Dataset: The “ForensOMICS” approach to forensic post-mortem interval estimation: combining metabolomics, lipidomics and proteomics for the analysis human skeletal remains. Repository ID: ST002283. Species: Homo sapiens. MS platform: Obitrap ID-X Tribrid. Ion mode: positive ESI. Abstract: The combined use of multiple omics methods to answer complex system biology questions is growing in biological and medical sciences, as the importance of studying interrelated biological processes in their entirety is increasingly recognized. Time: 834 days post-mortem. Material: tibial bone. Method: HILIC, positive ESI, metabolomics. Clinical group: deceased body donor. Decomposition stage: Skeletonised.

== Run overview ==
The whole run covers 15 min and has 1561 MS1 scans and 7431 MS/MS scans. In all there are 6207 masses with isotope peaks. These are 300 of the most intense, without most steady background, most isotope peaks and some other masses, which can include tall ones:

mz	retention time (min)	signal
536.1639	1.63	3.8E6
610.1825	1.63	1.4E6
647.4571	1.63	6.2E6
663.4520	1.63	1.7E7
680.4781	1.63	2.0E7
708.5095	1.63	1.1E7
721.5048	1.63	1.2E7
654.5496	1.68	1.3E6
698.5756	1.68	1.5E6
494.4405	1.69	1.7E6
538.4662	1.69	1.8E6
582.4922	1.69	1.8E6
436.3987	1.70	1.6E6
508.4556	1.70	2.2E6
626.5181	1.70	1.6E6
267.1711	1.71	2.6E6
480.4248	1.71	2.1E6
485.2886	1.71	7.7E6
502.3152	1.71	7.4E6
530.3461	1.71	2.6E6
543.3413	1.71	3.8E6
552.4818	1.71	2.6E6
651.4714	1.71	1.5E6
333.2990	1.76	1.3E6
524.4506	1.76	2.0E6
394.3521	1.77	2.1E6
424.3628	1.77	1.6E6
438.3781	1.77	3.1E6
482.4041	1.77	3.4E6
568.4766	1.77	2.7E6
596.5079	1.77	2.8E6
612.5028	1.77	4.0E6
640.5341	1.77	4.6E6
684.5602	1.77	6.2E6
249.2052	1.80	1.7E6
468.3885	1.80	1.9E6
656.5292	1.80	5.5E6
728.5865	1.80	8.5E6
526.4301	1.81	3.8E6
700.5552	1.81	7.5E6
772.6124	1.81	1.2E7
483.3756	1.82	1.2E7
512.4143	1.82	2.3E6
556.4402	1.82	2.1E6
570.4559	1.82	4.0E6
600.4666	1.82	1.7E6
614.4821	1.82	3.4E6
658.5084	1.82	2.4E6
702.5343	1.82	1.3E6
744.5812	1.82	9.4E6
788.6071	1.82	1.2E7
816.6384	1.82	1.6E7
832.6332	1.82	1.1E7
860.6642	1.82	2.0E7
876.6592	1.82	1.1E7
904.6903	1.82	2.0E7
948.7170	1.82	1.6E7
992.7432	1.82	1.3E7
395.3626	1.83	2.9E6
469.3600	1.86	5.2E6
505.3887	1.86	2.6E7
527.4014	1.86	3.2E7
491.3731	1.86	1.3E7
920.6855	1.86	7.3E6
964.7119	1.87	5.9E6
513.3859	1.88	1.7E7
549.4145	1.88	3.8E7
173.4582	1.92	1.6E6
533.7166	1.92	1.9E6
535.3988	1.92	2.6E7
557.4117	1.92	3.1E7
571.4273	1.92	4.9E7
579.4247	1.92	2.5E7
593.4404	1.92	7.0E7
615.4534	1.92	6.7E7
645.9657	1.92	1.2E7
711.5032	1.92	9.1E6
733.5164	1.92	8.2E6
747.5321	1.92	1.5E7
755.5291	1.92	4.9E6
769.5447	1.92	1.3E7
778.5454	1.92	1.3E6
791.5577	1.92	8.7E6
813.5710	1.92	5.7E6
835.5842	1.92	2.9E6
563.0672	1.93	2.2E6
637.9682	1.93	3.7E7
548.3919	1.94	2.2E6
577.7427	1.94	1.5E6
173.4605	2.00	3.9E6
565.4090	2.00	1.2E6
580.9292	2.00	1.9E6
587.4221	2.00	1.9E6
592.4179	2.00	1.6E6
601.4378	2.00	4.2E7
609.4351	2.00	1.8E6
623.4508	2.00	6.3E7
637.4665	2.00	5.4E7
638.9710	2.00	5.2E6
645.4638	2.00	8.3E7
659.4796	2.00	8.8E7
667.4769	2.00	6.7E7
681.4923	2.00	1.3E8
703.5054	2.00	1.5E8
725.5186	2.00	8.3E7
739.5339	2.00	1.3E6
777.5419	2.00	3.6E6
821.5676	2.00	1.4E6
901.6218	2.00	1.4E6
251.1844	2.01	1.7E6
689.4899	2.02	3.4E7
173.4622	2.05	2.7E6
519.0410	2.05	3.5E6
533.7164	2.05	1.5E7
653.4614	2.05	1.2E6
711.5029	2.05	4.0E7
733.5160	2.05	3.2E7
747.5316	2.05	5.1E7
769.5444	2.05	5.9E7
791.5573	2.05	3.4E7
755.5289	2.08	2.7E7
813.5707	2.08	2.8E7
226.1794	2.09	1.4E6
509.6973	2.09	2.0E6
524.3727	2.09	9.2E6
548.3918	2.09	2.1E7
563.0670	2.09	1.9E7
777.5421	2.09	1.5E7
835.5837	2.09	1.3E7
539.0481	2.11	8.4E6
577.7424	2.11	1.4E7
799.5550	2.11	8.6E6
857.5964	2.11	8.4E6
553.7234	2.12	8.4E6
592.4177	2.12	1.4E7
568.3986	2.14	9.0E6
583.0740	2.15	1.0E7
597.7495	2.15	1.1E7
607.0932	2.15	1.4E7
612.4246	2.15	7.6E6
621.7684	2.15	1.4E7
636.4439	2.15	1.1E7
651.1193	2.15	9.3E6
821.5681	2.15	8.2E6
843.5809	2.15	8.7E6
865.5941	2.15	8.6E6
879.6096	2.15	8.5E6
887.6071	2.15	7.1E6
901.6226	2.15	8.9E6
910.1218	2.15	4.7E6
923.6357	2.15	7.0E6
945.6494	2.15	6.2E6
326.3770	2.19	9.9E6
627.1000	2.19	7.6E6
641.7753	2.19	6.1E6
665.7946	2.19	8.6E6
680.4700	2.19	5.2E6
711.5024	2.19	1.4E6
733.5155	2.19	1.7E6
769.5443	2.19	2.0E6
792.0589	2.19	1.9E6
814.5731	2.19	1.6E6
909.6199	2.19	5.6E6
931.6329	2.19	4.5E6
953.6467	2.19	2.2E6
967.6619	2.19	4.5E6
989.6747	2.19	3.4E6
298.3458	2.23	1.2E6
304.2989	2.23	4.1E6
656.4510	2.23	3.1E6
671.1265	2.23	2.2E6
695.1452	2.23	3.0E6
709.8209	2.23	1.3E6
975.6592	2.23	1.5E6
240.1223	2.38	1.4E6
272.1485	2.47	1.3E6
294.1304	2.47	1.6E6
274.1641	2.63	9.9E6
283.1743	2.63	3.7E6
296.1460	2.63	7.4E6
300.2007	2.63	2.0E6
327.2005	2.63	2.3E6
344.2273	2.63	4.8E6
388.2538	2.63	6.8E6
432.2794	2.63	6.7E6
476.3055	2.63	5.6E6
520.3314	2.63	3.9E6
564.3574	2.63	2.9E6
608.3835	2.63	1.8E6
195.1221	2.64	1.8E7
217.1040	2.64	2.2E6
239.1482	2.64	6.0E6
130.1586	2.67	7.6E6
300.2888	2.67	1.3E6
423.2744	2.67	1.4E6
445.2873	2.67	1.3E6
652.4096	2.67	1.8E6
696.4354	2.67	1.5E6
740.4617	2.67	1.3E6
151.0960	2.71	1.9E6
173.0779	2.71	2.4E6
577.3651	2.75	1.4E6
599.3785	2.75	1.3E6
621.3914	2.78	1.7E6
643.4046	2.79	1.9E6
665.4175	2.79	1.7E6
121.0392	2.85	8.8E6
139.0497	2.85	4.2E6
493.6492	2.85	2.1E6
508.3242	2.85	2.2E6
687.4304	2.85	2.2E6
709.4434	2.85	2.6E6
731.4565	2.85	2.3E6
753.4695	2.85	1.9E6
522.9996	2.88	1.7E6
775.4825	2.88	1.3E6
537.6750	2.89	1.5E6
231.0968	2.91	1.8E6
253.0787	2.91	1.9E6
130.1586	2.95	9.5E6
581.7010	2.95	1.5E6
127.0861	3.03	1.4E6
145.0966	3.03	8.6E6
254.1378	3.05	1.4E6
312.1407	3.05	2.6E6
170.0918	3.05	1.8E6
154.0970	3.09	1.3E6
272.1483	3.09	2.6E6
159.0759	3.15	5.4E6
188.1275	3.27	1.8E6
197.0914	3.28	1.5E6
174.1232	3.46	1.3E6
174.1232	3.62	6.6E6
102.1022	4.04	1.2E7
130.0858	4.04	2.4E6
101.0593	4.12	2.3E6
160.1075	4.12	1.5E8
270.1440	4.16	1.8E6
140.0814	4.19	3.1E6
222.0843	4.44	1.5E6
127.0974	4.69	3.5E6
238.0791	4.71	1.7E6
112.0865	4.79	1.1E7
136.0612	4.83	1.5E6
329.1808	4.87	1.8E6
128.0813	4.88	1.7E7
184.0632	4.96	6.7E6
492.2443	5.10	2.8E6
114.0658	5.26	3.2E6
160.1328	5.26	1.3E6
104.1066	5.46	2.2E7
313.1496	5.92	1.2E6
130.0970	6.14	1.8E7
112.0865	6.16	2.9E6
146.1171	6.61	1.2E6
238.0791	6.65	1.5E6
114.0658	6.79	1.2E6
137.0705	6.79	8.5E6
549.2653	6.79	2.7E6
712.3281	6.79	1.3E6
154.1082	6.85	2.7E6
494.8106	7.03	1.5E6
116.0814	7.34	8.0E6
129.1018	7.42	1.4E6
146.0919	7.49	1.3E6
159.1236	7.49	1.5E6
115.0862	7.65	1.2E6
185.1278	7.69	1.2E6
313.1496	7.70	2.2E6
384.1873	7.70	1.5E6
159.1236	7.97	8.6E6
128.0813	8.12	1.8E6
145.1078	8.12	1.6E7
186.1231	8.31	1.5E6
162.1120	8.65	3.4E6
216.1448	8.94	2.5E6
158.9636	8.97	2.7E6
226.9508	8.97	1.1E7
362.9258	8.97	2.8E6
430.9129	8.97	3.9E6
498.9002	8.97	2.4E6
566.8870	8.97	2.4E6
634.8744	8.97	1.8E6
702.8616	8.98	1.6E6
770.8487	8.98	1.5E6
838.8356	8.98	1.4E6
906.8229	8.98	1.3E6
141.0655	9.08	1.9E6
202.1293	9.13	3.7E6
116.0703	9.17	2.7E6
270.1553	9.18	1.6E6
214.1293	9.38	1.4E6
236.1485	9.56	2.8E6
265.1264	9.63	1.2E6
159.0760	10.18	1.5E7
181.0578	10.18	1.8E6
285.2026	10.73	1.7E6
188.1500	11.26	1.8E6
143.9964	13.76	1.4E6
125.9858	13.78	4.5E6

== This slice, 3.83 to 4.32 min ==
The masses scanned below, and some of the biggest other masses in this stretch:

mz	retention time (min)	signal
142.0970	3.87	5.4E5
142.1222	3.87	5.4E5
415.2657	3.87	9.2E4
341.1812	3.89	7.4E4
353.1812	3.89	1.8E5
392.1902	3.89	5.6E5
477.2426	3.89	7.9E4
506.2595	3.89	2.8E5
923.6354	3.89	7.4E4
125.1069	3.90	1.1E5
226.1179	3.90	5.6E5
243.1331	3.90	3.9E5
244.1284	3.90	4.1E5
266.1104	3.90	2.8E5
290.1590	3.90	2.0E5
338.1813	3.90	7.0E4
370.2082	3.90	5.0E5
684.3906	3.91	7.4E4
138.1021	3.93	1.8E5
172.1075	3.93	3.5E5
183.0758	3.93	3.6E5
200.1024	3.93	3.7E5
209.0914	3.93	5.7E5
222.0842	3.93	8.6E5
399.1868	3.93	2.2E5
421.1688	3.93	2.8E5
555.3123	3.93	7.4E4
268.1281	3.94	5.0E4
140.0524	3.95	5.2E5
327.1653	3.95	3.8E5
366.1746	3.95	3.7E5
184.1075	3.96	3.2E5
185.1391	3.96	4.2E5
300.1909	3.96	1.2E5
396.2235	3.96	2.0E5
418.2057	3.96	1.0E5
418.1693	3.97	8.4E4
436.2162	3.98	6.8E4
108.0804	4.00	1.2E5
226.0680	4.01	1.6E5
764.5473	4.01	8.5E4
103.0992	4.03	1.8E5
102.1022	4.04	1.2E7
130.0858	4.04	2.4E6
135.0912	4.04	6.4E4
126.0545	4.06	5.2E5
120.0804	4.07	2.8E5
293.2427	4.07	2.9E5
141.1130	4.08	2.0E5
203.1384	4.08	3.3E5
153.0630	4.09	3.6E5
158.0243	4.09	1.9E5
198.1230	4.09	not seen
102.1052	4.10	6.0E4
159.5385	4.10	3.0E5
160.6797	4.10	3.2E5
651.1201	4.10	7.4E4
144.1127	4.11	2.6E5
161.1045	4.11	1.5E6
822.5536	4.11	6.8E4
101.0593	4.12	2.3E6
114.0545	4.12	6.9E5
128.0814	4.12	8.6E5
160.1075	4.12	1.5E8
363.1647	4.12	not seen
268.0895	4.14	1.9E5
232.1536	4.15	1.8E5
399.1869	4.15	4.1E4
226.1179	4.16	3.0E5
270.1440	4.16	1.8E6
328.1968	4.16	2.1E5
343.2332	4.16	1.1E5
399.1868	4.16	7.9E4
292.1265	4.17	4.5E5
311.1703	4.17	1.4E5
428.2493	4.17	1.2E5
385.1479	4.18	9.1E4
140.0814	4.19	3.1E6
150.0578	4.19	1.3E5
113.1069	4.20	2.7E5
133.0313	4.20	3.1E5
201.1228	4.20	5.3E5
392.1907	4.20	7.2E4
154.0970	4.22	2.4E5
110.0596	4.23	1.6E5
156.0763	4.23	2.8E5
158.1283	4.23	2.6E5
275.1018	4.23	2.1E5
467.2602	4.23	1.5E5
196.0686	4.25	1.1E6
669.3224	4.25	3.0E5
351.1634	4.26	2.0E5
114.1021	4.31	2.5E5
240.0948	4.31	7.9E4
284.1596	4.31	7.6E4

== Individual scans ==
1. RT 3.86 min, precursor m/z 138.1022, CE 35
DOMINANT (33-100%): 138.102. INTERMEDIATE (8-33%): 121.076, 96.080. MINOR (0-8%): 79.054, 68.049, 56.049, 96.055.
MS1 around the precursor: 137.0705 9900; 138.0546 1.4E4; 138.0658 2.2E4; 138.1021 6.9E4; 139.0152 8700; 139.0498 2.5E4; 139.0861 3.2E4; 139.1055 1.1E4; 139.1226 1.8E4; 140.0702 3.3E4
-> The ion is C7H12N3+.
Peaks: 56.049: C3H6N+ (loss of C4H6N2) | 68.049: C4H6N+ (loss of C3H6N2) | 79.054: C6H7+ (loss of CH5N3) | 96.055: C4H6N3+ (loss of C3H6) | 96.080: C6H10N+ (loss of CH2N2) | 121.076: C7H9N2+ (loss of NH3) | 138.102: C7H12N3+ (precursor)

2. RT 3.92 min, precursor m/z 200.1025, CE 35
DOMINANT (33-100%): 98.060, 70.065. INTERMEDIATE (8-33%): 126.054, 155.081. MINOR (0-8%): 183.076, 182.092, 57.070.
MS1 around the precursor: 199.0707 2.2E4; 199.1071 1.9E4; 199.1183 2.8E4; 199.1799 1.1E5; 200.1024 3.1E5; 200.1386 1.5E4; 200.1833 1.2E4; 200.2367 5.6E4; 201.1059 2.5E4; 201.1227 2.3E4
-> [M+H]+ of C8H13N3O3; a weak lead is N-(2-amino-2-oxoethyl)-1-formylpyrrolidine-2-carboxamide, NC(=O)CNC(=O)C1CCCN1C=O or something close to it.
Peaks: 70.065: C4H8N+ | 98.060: C5H8NO+ | 126.054: C6H8NO2+ (loss of C2H6N2O) | 155.081: C7H11N2O2+ (loss of CH3NO) | 182.092: C8H12N3O2+ (loss of H2O) | 183.076: C8H11N2O3+ (loss of NH3)

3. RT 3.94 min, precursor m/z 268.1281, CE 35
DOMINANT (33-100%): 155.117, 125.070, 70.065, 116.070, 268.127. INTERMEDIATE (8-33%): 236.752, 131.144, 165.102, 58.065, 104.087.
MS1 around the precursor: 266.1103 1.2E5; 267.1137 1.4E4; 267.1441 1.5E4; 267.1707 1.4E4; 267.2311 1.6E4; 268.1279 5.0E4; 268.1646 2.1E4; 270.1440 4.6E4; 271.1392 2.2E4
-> C12H18N3O4+; most likely C12H17N3O4 as [M+H]+. No structure assigned. A better scan would help confirm this.
Peaks: 58.065: C3H8N+ | 70.065: C4H8N+ | 116.070: C5H10NO2+ | 125.070: C6H9N2O+ | 155.117: C8H15N2O+ | 165.102: C9H13N2O+ | 268.127: C12H18N3O4+ (precursor)

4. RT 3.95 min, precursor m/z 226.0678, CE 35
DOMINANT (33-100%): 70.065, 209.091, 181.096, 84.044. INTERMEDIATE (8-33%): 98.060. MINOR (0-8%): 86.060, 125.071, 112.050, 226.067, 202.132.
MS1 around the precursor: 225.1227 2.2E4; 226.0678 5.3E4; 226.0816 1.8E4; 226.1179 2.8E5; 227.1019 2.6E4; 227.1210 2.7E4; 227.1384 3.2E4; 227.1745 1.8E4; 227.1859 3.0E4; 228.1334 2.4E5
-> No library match. No formula scored well. The spectrum may be mixed.

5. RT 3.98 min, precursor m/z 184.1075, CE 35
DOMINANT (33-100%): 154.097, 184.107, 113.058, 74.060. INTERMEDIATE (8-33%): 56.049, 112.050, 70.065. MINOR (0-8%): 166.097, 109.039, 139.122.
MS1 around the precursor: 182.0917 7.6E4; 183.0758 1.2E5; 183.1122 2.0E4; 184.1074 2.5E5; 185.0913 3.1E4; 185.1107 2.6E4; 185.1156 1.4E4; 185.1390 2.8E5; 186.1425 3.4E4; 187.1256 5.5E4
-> The ion is C8H14N3O2+.
Peaks: 56.049: C3H6N+ | 70.065: C4H8N+ | 74.060: C3H8NO+ | 109.039: C5H5N2O+ (loss of C3H9NO) | 112.050: C4H6N3O+ (loss of C4H8O) | 154.097: C7H12N3O+ (loss of CH2O) | 166.097: C8H12N3O+ (loss of H2O) | 184.107: C8H14N3O2+ (precursor)

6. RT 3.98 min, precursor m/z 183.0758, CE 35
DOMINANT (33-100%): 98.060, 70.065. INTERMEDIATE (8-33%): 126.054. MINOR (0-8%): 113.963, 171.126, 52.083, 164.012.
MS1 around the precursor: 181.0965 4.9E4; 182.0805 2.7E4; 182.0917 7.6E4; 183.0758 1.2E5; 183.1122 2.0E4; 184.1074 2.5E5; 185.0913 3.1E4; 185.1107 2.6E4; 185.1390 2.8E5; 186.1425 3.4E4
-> Elutes with scan 2, and the two masses fit one molecule, C8H13N3O3, as [M+H]+ there and [M+H-NH3]+ here. That would make the ion C8H11N2O3+.
Peaks: 70.065: C4H8N+ | 98.060: C5H8NO+ (loss of C3H3NO2) | 126.054: C6H8NO2+ (loss of C2H3NO)

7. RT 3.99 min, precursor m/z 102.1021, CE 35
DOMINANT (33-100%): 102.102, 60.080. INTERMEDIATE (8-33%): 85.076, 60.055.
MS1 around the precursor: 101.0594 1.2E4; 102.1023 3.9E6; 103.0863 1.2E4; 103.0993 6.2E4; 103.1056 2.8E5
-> Tentatively 2-propylguanidine, CCCN=C(N)N (C4H11N3, [M+H]+).
Chance of each structure for C4H11N3 [M+H]+: 2-propylguanidine, CCCN=C(N)N (0.53) | none of these (0.47)
Peaks: 60.080: C3H10N+ (loss of CH2N2) | 85.076: C4H9N2+ (loss of NH3) | 102.102: C4H12N3+ (precursor)

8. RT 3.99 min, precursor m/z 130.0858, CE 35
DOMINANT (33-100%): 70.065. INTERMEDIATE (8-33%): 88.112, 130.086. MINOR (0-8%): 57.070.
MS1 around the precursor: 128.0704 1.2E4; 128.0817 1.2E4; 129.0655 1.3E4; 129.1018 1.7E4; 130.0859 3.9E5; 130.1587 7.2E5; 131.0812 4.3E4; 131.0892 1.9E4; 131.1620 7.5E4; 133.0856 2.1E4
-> C6H12NO2+; most likely C6H11NO2 as [M+H]+. No structure assigned.
Chance of each structure for C6H11NO2 [M+H]+: Methyl D-prolinate, COC(=O)C1CCCN1 (0.34) | O=C(O)CC1CCCN1 (0.12) | none of these (0.54)
Peaks: 70.065: C4H8N+ (loss of C2H4O2) | 130.086: C6H12NO2+ (precursor)

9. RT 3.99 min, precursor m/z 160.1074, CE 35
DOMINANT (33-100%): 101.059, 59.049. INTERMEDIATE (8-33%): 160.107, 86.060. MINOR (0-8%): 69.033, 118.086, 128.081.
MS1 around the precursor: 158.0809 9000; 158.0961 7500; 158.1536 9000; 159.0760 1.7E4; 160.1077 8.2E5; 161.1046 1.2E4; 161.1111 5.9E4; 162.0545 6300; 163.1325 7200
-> C6H14N3O2+; most likely C6H13N3O2 as [M+H]+. No structure assigned. Likely class: Carboxylic acids and derivatives.
Chance of each structure for C6H13N3O2 [M+H]+: Guanidinobutyric acid methyl ester, COC(=O)CCCNC(=N)N (0.49) | none of these (0.51)
Peaks: 59.049: C3H7O+ | 69.033: C4H5O+ (loss of C2H9N3O) | 86.060: C4H8NO+ (loss of C2H6N2O) | 101.059: C5H9O2+ (loss of CH5N3) | 118.086: C5H12NO2+ (loss of CH2N2) | 160.107: C6H14N3O2+ (precursor)

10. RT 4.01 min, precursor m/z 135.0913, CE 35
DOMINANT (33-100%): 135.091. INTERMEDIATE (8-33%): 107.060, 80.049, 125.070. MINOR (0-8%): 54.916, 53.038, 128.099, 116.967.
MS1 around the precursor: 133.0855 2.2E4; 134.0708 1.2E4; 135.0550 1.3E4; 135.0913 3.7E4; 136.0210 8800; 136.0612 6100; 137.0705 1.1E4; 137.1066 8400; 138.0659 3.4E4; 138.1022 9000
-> The ion is C8H11N2+.
Peaks: 53.038: C4H5+ (loss of C4H6N2) | 80.049: C5H6N+ (loss of C3H5N) | 107.060: C6H7N2+ (loss of C2H4) | 135.091: C8H11N2+ (precursor)

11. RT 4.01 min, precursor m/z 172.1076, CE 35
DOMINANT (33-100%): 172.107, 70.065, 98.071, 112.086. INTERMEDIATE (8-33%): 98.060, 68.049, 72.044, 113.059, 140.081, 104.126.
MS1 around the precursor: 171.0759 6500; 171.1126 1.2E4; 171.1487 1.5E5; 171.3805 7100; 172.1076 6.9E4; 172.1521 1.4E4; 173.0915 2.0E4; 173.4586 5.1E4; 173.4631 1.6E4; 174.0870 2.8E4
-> C7H14N3O2+; most likely C7H13N3O2 as [M+H]+. No structure assigned. Likely class: Carboxylic acids and derivatives.
Chance of each structure for C7H13N3O2 [M+H]+: COC(=O)CC1CCN=C(N)N1 (in silico) (0.11) | none of these (0.89)
Peaks: 68.049: C4H6N+ | 70.065: C4H8N+ | 72.044: C3H6NO+ | 98.060: C5H8NO+ (loss of C2H6N2O) | 98.071: C4H8N3+ (loss of C3H6O2) | 112.086: C5H10N3+ (loss of C2H4O2) | 113.059: C6H9O2+ (loss of CH5N3) | 140.081: C6H10N3O+ (loss of CH4O) | 172.107: C7H14N3O2+ (precursor)

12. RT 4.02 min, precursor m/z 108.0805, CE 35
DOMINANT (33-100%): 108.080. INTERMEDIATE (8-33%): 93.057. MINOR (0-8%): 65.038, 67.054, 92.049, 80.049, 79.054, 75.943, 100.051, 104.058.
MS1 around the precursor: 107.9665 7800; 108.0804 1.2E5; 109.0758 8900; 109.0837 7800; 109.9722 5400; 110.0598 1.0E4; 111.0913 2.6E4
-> The ion is C7H10N+.
Peaks: 65.038: C5H5+ (loss of C2H5N) | 67.054: C5H7+ (loss of C2H3N) | 79.054: C6H7+ (loss of CH3N) | 80.049: C5H6N+ (loss of C2H4) | 92.049: C6H6N+ (loss of CH4) | 93.057: C6H7N+• | 108.080: C7H10N+ (precursor)

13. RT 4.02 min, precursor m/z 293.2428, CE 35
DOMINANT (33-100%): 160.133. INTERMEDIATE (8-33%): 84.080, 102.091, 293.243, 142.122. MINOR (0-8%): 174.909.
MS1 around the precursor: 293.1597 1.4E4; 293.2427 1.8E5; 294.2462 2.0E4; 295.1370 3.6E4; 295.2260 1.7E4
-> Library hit: Edetol; C14H32N2O4; [M+H]+; CC(O)CN(CCN(CC(C)O)CC(C)O)CC(C)O. Isomers are not excluded.
Peaks: 84.080: C5H10N+ | 102.091: C5H12NO+ | 142.122: C8H16NO+ | 160.133: C8H18NO2+ (piece *CCN(CC(C)O)CC(C)O) | 293.243: C14H33N2O4+ (precursor)

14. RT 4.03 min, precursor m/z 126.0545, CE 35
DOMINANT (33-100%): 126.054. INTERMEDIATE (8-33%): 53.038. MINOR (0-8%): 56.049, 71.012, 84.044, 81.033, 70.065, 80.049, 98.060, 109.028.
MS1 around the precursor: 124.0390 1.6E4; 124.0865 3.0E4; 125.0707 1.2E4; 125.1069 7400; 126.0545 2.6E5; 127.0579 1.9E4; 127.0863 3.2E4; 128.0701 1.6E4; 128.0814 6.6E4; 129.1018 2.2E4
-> The ion is C6H8NO2+.
Peaks: 53.038: C4H5+ (loss of C2H3NO2) | 56.049: C3H6N+ (loss of C3H2O2) | 70.065: C4H8N+ (loss of C2O2) | 71.012: C3H3O2+ (loss of C3H5N) | 80.049: C5H6N+ (loss of CH2O2) | 81.033: C5H5O+ (loss of CH3NO) | 84.044: C4H6NO+ (loss of C2H2O) | 98.060: C5H8NO+ (loss of CO) | 109.028: C6H5O2+ (loss of NH3) | 126.054: C6H8NO2+ (precursor)

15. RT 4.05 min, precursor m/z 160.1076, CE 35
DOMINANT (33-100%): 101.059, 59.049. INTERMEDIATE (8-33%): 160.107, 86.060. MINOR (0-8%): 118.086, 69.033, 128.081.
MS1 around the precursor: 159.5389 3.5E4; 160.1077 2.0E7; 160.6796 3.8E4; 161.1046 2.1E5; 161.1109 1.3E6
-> C6H14N3O2+; most likely C6H13N3O2 as [M+H]+. No structure assigned.
Chance of each structure for C6H13N3O2 [M+H]+: Guanidinobutyric acid methyl ester, COC(=O)CCCNC(=N)N (0.49) | none of these (0.51)
Peaks: 59.049: C3H7O+ | 69.033: C4H5O+ (loss of C2H9N3O) | 86.060: C4H8NO+ (loss of C2H6N2O) | 101.059: C5H9O2+ (loss of CH5N3) | 118.086: C5H12NO2+ (loss of CH2N2) | 160.107: C6H14N3O2+ (precursor)

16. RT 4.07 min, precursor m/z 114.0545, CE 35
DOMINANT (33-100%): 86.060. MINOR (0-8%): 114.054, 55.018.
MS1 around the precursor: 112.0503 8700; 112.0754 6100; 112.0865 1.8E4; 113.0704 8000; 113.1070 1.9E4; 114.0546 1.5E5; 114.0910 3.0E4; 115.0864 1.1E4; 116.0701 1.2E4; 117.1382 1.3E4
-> The ion is C5H8NO2+.
Chance of each structure: 5-aminolevulinic acid, NCC(=O)CCC(=O)O as [M+H-H2O]+ (0.22) | N=C1CCCC(=O)O1 as [M+H]+ (in silico) (0.08) | Glutarimide, O=C1CCCC(=O)N1 as [M+H]+ (0.07) | none of these (0.63)
Peaks: 55.018: C3H3O+ (loss of C2H5NO) | 86.060: C4H8NO+ (loss of CO) | 114.054: C5H8NO2+ (precursor)

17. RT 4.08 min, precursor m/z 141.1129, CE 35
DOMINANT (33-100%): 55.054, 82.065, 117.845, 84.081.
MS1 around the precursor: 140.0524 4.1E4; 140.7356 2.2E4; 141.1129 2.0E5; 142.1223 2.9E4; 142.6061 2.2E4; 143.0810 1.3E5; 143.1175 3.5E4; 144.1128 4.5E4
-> C6H13N4+; most likely C6H12N4 as [M+H]+. No structure assigned.
Chance of each structure for C6H12N4 [M+H]+: 2-azido-N,2-dimethylbut-3-en-1-amine, C=CC(C)(CNC)N=[N+]=[N-] (0.09) | 2-(cyclopenten-1-ylamino)guanidine, NC(N)=NNC1=CCCC1 (0.06) | 1-(2-azidoethyl)pyrrolidine, [N-]=[N+]=NCCN1CCCC1 (0.05) | none of these (0.80)
Peaks: 55.054: C4H7+ (loss of C2H6N4) | 82.065: C5H8N+ (loss of CH5N3) | 84.081: C5H10N+ (loss of CH3N3)

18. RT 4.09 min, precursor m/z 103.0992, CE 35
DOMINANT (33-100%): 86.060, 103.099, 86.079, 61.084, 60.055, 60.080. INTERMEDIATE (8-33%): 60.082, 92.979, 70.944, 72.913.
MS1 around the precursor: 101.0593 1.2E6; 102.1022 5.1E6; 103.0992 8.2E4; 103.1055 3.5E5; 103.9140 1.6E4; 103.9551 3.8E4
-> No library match. No formula scored well. The spectrum may be mixed.

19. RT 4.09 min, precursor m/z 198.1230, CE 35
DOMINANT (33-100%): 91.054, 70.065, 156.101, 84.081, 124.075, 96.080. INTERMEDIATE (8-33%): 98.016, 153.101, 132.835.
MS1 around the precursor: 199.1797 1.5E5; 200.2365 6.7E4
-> Ion formula probably C9H16N3O2+.
Peaks: 70.065: C4H8N+ | 84.081: C5H10N+ | 91.054: C7H7+ | 96.080: C6H10N+ | 124.075: C7H10NO+ (loss of C2H6N2O) | 153.101: C8H13N2O+ (loss of CH3NO) | 156.101: C8H14NO2+ (loss of CH2N2)

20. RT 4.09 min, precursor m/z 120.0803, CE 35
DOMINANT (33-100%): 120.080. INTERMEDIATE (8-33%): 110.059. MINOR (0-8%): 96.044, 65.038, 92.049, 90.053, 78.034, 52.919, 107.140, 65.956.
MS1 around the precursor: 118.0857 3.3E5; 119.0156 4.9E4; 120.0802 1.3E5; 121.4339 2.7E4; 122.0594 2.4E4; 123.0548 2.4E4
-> The ion is C8H10N+.

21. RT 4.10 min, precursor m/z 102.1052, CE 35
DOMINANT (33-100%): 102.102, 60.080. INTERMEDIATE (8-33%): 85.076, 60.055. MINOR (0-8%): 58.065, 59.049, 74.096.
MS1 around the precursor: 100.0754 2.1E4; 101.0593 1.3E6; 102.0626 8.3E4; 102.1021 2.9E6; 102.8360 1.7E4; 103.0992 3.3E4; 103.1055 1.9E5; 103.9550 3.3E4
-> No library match. No formula scored well. The spectrum may be mixed.

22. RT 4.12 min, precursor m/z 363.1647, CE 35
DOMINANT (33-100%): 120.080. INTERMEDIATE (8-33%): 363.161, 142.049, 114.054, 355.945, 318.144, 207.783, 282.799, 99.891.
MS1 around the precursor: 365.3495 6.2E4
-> Ion formula probably C17H23N4O5+.
Peaks: 114.054: C5H8NO2+ | 120.080: C8H10N+ | 142.049: C6H8NO3+ | 318.144: C16H20N3O4+ (loss of CH3NO) | 363.161: C17H23N4O5+ (precursor)

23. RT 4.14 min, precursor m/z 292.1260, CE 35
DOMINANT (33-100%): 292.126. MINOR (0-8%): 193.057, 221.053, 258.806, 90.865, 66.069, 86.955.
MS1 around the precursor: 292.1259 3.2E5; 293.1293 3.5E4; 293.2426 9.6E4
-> Ion formula probably C12H19N3NaO4+.
Peaks: 193.057: C7H10N2NaO3+ (loss of C5H9NO) | 221.053: C8H10N2NaO4+ (loss of C4H9N) | 292.126: C12H19N3NaO4+ (precursor)

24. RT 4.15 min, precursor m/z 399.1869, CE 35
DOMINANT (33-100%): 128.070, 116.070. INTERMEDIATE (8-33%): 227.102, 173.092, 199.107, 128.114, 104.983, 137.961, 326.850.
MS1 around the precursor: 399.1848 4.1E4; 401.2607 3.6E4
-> C17H27N4O7+; most likely C17H26N4O7 as [M+H]+. No structure assigned.
Peaks: 116.070: C5H10NO2+ | 128.070: C6H10NO2+ | 173.092: C7H13N2O3+ | 199.107: C9H15N2O3+ | 227.102: C10H15N2O4+

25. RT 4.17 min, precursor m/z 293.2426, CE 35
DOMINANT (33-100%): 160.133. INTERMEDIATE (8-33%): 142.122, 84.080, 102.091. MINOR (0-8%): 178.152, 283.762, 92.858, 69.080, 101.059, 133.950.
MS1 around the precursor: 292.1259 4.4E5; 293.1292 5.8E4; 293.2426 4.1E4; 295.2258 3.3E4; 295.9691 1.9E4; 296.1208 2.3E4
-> [M+H]+ of C14H32N2O4, probably Edetol, CC(O)CN(CCN(CC(C)O)CC(C)O)CC(C)O. Likely class: Organonitrogen compounds. The spectrum may be mixed.
Chance of each structure for C14H32N2O4 [M+H]+: Edetol, CC(O)CN(CCN(CC(C)O)CC(C)O)CC(C)O (0.90) | none of these (0.10)
Peaks: 84.080: C5H10N+ | 101.059: C5H9O2+ | 102.091: C5H12NO+ | 142.122: C8H16NO+ | 160.133: C8H18NO2+ (piece *CCN(CC(C)O)CC(C)O)

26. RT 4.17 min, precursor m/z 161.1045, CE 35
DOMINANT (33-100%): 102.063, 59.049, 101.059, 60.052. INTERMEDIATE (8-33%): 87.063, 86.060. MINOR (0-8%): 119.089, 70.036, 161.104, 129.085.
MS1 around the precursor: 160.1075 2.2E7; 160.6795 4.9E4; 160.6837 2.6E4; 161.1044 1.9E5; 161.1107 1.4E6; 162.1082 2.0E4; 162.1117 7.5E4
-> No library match. No formula scored well. The spectrum may be mixed.

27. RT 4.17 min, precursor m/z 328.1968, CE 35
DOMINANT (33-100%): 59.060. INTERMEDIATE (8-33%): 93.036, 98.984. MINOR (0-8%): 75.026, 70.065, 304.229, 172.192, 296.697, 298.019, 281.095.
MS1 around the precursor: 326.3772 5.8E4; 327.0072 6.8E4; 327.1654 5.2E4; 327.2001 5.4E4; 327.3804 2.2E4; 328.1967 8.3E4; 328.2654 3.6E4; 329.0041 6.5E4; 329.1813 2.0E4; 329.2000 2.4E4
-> The ion is C14H26N5O4+. Another ion of the same compound would help confirm this.
Peaks: 59.060: C2H7N2+ | 70.065: C4H8N+

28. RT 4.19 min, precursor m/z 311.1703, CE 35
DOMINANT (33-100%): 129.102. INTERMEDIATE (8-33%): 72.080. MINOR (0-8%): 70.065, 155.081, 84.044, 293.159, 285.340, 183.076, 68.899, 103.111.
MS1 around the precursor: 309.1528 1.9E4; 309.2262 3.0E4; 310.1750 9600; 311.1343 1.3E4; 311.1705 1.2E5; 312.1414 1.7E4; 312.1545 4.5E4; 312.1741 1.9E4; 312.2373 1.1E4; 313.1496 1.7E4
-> C14H23N4O4+; most likely C14H22N4O4 as [M+H]+. No structure assigned.
Peaks: 70.065: C4H8N+ | 72.080: C4H10N+ | 84.044: C4H6NO+ | 129.102: C6H13N2O+ | 155.081: C7H11N2O2+ | 183.076: C8H11N2O3+ | 293.159: C14H21N4O3+ (loss of H2O)

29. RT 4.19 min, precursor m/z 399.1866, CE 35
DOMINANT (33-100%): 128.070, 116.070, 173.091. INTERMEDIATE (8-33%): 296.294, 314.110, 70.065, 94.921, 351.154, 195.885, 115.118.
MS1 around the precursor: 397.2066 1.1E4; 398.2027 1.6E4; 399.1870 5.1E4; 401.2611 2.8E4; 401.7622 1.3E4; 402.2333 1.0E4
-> C17H27N4O7+; most likely C17H26N4O7 as [M+H]+. No structure assigned. Likely class: Polypeptides. A better scan would help confirm this.
Peaks: 70.065: C4H8N+ | 116.070: C5H10NO2+ | 128.070: C6H10NO2+ | 173.091: C7H13N2O3+ | 314.110: C13H18N2O7+•

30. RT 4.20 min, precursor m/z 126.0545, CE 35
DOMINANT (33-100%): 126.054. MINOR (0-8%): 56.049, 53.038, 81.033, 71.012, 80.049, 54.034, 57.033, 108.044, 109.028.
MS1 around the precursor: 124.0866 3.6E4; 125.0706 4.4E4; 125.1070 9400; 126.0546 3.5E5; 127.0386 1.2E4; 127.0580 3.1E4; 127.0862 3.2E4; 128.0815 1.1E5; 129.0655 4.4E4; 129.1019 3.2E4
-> The ion is C6H8NO2+.
Peaks: 53.038: C4H5+ (loss of C2H3NO2) | 54.034: C3H4N+ (loss of C3H4O2) | 56.049: C3H6N+ (loss of C3H2O2) | 57.033: C3H5O+ (loss of C3H3NO) | 71.012: C3H3O2+ (loss of C3H5N) | 80.049: C5H6N+ (loss of CH2O2) | 81.033: C5H5O+ (loss of CH3NO) | 108.044: C6H6NO+ (loss of H2O) | 109.028: C6H5O2+ (loss of NH3) | 126.054: C6H8NO2+ (precursor)

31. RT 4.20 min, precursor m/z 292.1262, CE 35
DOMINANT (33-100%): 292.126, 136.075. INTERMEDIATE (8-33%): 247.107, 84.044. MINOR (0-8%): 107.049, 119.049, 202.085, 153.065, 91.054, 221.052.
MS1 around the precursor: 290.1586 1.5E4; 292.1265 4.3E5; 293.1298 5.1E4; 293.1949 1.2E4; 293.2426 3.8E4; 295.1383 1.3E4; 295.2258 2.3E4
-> C12H19N3NaO4+; most likely C12H19N3O4 as [M+Na]+. No structure assigned. Another ion of the same compound would help confirm this.
Peaks: 84.044: C4H6NO+ | 91.054: C7H7+ | 107.049: C7H7O+ | 119.049: C8H7O+ | 136.075: C8H10NO+ | 153.065: C7H9N2O2+ | 202.085: C12H12NO2+ | 221.052: C8H10N2NaO4+ (loss of C4H9N) | 292.126: C12H19N3NaO4+ (precursor)

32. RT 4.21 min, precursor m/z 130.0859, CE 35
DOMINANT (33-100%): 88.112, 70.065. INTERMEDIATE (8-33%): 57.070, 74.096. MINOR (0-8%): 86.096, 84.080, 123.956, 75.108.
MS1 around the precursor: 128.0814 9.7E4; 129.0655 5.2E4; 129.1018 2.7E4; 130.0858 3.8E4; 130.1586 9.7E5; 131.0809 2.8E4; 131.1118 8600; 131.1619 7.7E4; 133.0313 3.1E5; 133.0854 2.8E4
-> The ion is C6H12NO2+. A better scan would help confirm this. The spectrum may be mixed.

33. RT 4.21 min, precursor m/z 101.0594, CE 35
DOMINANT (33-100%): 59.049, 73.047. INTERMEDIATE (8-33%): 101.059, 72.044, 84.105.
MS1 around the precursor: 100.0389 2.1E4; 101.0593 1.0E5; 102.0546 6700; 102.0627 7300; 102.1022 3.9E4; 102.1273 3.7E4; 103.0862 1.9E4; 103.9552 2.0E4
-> This mass peaks at the same time as that of scan 9, whose fragments include this mass, so it may be a piece broken off in the ion source. Without that clue: The ion is C5H9O2+.
Chance of each structure for C5H8O2 [M+H]+: CCC(=O)C(C)=O (0.13) | Allyl acetate, C=CCOC(C)=O (0.08) | 2,2-dimethyl-4-methylidene-1,3-dioxetane, C=C1OC(C)(C)O1 (0.05) | none of these (0.74)
Peaks: 59.049: C3H7O+ (loss of C2H2O) | 101.059: C5H9O2+ (precursor)

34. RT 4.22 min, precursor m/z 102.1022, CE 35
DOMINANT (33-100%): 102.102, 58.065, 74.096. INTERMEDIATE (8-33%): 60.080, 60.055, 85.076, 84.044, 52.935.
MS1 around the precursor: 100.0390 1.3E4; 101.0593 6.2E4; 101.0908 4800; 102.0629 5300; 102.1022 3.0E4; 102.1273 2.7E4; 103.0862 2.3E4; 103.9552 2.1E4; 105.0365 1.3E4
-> C4H12N3+; most likely C4H11N3 as [M+H]+. No structure assigned. Likely class: Organonitrogen compounds.
Chance of each structure for C4H11N3 [M+H]+: 2-propylguanidine, CCCN=C(N)N (0.08) | N-amino-N'-propylmethanimidamide, CCCN=CNN (0.04) | none of these (0.88)
Peaks: 58.065: C3H8N+ (loss of CH4N2) | 60.080: C3H10N+ (loss of CH2N2) | 85.076: C4H9N2+ (loss of NH3) | 102.102: C4H12N3+ (precursor)

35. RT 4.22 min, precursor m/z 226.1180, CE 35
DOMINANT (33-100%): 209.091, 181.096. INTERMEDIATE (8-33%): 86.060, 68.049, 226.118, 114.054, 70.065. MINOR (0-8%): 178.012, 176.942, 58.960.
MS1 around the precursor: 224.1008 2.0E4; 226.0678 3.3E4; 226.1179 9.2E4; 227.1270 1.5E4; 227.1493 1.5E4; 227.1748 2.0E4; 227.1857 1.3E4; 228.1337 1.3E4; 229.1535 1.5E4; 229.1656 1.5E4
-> C10H16N3O3+; most likely C10H15N3O3 as [M+H]+. No structure assigned.
Peaks: 68.049: C4H6N+ | 70.065: C4H8N+ | 86.060: C4H8NO+ | 114.054: C5H8NO2+ | 181.096: C9H13N2O2+ (loss of CH3NO) | 209.091: C10H13N2O3+ (loss of NH3) | 226.118: C10H16N3O3+ (precursor)

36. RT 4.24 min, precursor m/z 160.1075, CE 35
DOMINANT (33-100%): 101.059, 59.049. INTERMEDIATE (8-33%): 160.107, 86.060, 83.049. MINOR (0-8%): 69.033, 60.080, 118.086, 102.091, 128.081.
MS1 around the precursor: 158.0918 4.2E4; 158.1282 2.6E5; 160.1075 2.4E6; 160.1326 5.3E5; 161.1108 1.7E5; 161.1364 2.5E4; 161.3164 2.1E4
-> C6H14N3O2+; most likely C6H13N3O2 as [M+H]+. No structure assigned. Likely class: Carboxylic acids and derivatives.
Chance of each structure for C6H13N3O2 [M+H]+: Guanidinobutyric acid methyl ester, COC(=O)CCCNC(=N)N (0.49) | none of these (0.51)
Peaks: 59.049: C3H7O+ | 60.080: C3H10N+ | 69.033: C4H5O+ (loss of C2H9N3O) | 83.049: C5H7O+ (loss of CH7N3O) | 86.060: C4H8NO+ (loss of C2H6N2O) | 101.059: C5H9O2+ (loss of CH5N3) | 118.086: C5H12NO2+ (loss of CH2N2) | 160.107: C6H14N3O2+ (precursor)

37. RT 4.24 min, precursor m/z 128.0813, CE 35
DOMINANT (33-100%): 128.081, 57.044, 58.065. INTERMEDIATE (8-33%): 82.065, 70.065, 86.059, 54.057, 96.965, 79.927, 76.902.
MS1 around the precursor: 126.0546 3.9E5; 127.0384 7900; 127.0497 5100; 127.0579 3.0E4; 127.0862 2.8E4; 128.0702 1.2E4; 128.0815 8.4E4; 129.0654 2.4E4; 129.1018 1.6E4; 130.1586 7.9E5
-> Ion formula probably C5H10N3O+.
Peaks: 57.044: C2H5N2+ (loss of C3H5NO) | 58.065: C3H8N+ (loss of C2H2N2O) | 70.065: C4H8N+ (loss of CH2N2O) | 86.059: C4H8NO+ (loss of CH2N2) | 128.081: C5H10N3O+ (precursor)

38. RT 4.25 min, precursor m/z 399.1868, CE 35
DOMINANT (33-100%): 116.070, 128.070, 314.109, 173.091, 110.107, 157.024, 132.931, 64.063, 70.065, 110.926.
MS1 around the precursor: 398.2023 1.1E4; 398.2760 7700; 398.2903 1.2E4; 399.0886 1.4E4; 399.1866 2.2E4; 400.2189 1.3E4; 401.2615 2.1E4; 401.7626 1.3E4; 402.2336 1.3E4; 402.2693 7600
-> C17H27N4O7+; most likely C17H26N4O7 as [M+H]+. No structure assigned. A better scan would help confirm this.
Peaks: 70.065: C4H8N+ | 116.070: C5H10NO2+ | 128.070: C6H10NO2+ | 157.024: C5H5N2O4+ | 173.091: C7H13N2O3+ | 314.109: C13H18N2O7+•

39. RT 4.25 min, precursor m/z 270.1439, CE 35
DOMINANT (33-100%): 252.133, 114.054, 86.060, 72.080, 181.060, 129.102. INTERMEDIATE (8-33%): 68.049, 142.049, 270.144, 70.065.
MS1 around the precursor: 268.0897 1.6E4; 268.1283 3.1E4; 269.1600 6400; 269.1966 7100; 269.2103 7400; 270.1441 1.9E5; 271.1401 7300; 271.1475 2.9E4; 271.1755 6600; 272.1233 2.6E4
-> Comes out with scan 31, and together they fit one molecule, C12H19N3O4, as [M+Na]+ there and [M+H]+ here. The ion is then C12H20N3O4+.
Peaks: 68.049: C4H6N+ | 70.065: C4H8N+ | 72.080: C4H10N+ | 86.060: C4H8NO+ | 114.054: C5H8NO2+ | 129.102: C6H13N2O+ | 142.049: C6H8NO3+ | 181.060: C8H9N2O3+ (loss of C4H11NO) | 252.133: C12H18N3O3+ (loss of H2O) | 270.144: C12H20N3O4+ (precursor)

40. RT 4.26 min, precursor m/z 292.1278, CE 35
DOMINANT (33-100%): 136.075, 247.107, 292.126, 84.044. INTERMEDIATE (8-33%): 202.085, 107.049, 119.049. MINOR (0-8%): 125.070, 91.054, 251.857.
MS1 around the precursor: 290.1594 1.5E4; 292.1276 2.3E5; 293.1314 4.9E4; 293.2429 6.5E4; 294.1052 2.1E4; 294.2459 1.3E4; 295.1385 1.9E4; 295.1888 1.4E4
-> Ion formula probably C14H18N3O4+.
Peaks: 84.044: C4H6NO+ | 107.049: C7H7O+ | 119.049: C8H7O+ | 136.075: C8H10NO+ | 202.085: C12H12NO2+ (loss of C2H6N2O2) | 247.107: C13H15N2O3+ (loss of CH3NO) | 292.126: C14H18N3O4+ (precursor)

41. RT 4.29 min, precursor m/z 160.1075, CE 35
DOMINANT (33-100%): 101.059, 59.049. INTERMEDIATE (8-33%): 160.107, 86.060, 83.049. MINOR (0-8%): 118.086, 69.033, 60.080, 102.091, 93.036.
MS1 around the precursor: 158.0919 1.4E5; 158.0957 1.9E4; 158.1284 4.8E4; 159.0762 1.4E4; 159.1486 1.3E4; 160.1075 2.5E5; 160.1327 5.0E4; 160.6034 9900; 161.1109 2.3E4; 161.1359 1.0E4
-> C6H14N3O2+; most likely C6H13N3O2 as [M+H]+. No structure assigned.
Chance of each structure for C6H13N3O2 [M+H]+: Guanidinobutyric acid methyl ester, COC(=O)CCCNC(=N)N (0.49) | none of these (0.51)
Peaks: 59.049: C3H7O+ | 69.033: C4H5O+ (loss of C2H9N3O) | 83.049: C5H7O+ (loss of CH7N3O) | 86.060: C4H8NO+ (loss of C2H6N2O) | 101.059: C5H9O2+ (loss of CH5N3) | 118.086: C5H12NO2+ (loss of CH2N2) | 160.107: C6H14N3O2+ (precursor)

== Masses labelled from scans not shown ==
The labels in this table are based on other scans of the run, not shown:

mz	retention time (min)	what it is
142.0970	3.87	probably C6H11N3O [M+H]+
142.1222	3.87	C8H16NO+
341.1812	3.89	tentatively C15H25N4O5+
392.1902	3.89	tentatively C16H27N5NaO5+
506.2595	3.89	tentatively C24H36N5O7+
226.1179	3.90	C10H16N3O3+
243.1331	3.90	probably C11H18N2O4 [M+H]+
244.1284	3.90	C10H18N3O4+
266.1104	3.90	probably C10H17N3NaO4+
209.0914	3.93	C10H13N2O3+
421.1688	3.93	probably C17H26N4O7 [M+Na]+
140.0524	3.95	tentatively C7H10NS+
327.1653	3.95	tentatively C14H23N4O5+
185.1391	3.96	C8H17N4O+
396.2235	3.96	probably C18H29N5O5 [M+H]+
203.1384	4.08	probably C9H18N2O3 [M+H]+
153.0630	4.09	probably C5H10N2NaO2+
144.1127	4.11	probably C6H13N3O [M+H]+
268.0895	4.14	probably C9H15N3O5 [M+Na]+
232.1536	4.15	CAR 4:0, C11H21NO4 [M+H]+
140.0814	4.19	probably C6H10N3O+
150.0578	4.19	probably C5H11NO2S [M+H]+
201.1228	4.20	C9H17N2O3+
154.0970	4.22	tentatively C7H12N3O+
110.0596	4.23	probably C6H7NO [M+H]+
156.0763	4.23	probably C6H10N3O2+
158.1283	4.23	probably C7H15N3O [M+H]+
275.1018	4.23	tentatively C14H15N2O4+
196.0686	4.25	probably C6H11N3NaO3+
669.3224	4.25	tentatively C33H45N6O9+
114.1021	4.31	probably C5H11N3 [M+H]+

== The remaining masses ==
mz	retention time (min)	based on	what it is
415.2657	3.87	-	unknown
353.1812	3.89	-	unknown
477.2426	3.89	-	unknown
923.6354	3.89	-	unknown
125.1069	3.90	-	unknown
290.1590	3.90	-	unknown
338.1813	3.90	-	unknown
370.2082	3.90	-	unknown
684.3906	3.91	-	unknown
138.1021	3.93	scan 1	C7H12N3+
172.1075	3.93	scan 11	probably C7H13N3O2 [M+H]+
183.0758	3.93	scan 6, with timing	probably [M+H-NH3]+ of the molecule that gives 200.1024 (C8H13N3O3)
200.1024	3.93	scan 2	tentatively N-(2-amino-2-oxoethyl)-1-formylpyrrolidine-2-carboxamide or an isomer, C8H13N3O3 [M+H]+
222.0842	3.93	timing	probably [M+Na]+ of the molecule that gives 200.1024 (C8H13N3O3)
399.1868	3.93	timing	probably [M+H]+ of the molecule that gives 421.1688 (C17H26N4O7)
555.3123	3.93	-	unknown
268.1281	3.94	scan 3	probably C12H17N3O4 [M+H]+
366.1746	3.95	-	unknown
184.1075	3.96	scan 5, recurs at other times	C8H14N3O2+ (perhaps background, or a peak's tail)
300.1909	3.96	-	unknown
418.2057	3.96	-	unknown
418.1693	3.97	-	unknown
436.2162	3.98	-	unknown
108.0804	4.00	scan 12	C7H10N+
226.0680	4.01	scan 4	unknown
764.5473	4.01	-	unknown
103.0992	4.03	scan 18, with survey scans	probably an isotope peak of 102.1022
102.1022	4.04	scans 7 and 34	tentatively 2-propylguanidine, C4H11N3 [M+H]+
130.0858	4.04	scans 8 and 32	probably C6H11NO2 [M+H]+
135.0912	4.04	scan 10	C8H11N2+
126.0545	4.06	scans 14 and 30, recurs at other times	C6H8NO2+ (perhaps background, or a peak's tail)
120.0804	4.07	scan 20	probably C8H10N+
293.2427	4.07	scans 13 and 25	putatively Edetol, C14H32N2O4 [M+H]+, usually a lab contaminant
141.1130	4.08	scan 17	probably C6H12N4 [M+H]+
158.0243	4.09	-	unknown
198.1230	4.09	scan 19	tentatively C9H16N3O2+ (not in the survey scan, so doubtful)
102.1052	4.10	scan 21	unknown
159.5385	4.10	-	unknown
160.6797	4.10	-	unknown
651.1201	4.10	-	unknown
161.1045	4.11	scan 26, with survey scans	probably an isotope peak of 160.1075
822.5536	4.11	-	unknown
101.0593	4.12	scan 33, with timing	C5H9O2+, probably an in-source fragment of the molecule that gives 160.1075 (C6H13N3O2)
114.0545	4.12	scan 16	C5H8NO2+
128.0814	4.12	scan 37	tentatively C5H10N3O+
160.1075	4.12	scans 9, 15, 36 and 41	probably C6H13N3O2 [M+H]+
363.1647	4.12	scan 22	tentatively C17H23N4O5+ (not in the survey scan, so doubtful)
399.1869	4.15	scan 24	probably C17H26N4O7 [M+H]+
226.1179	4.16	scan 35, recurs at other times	probably C10H15N3O3 [M+H]+ (perhaps background, or a peak's tail)
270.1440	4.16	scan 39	probably C12H19N3O4 [M+H]+
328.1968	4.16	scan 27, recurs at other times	probably C14H26N5O4+ (perhaps background, or a peak's tail)
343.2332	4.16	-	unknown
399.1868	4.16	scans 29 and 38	probably C17H26N4O7 [M+H]+
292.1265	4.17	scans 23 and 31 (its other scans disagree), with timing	probably [M+Na]+ of the molecule that gives 270.1440 (C12H19N3O4)
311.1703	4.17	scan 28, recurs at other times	probably C14H22N4O4 [M+H]+ (perhaps background, or a peak's tail)
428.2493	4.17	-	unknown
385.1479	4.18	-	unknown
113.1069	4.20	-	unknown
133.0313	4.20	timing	probably [M+H-NH3]+ of the molecule that gives 150.0578 (C5H11NO2S)
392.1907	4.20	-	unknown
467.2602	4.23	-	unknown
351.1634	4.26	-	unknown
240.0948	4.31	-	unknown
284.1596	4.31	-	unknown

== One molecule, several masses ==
- At 3.93 min, 3 masses probably come from one molecule, tentatively N-(2-amino-2-oxoethyl)-1-formylpyrrolidine-2-carboxamide or an isomer (C8H13N3O3): 200.1024 [M+H]+, 222.0842 [M+Na]+ and 183.0758 [M+H-NH3]+.
- At 3.93 min, 2 masses probably come from one molecule, C17H26N4O7: 421.1688 [M+Na]+ and 399.1868 [M+H]+.
- At 4.12 min, 2 masses probably come from one molecule, C6H13N3O2: 160.1075 [M+H]+ and 101.0593 fragment.
- At 4.16 min, 2 masses probably come from one molecule, C12H19N3O4: 270.1440 [M+H]+ and 292.1265 [M+Na]+.
- At 4.19 min, 2 masses probably come from one molecule, C5H11NO2S: 150.0578 [M+H]+ and 133.0313 [M+H-NH3]+.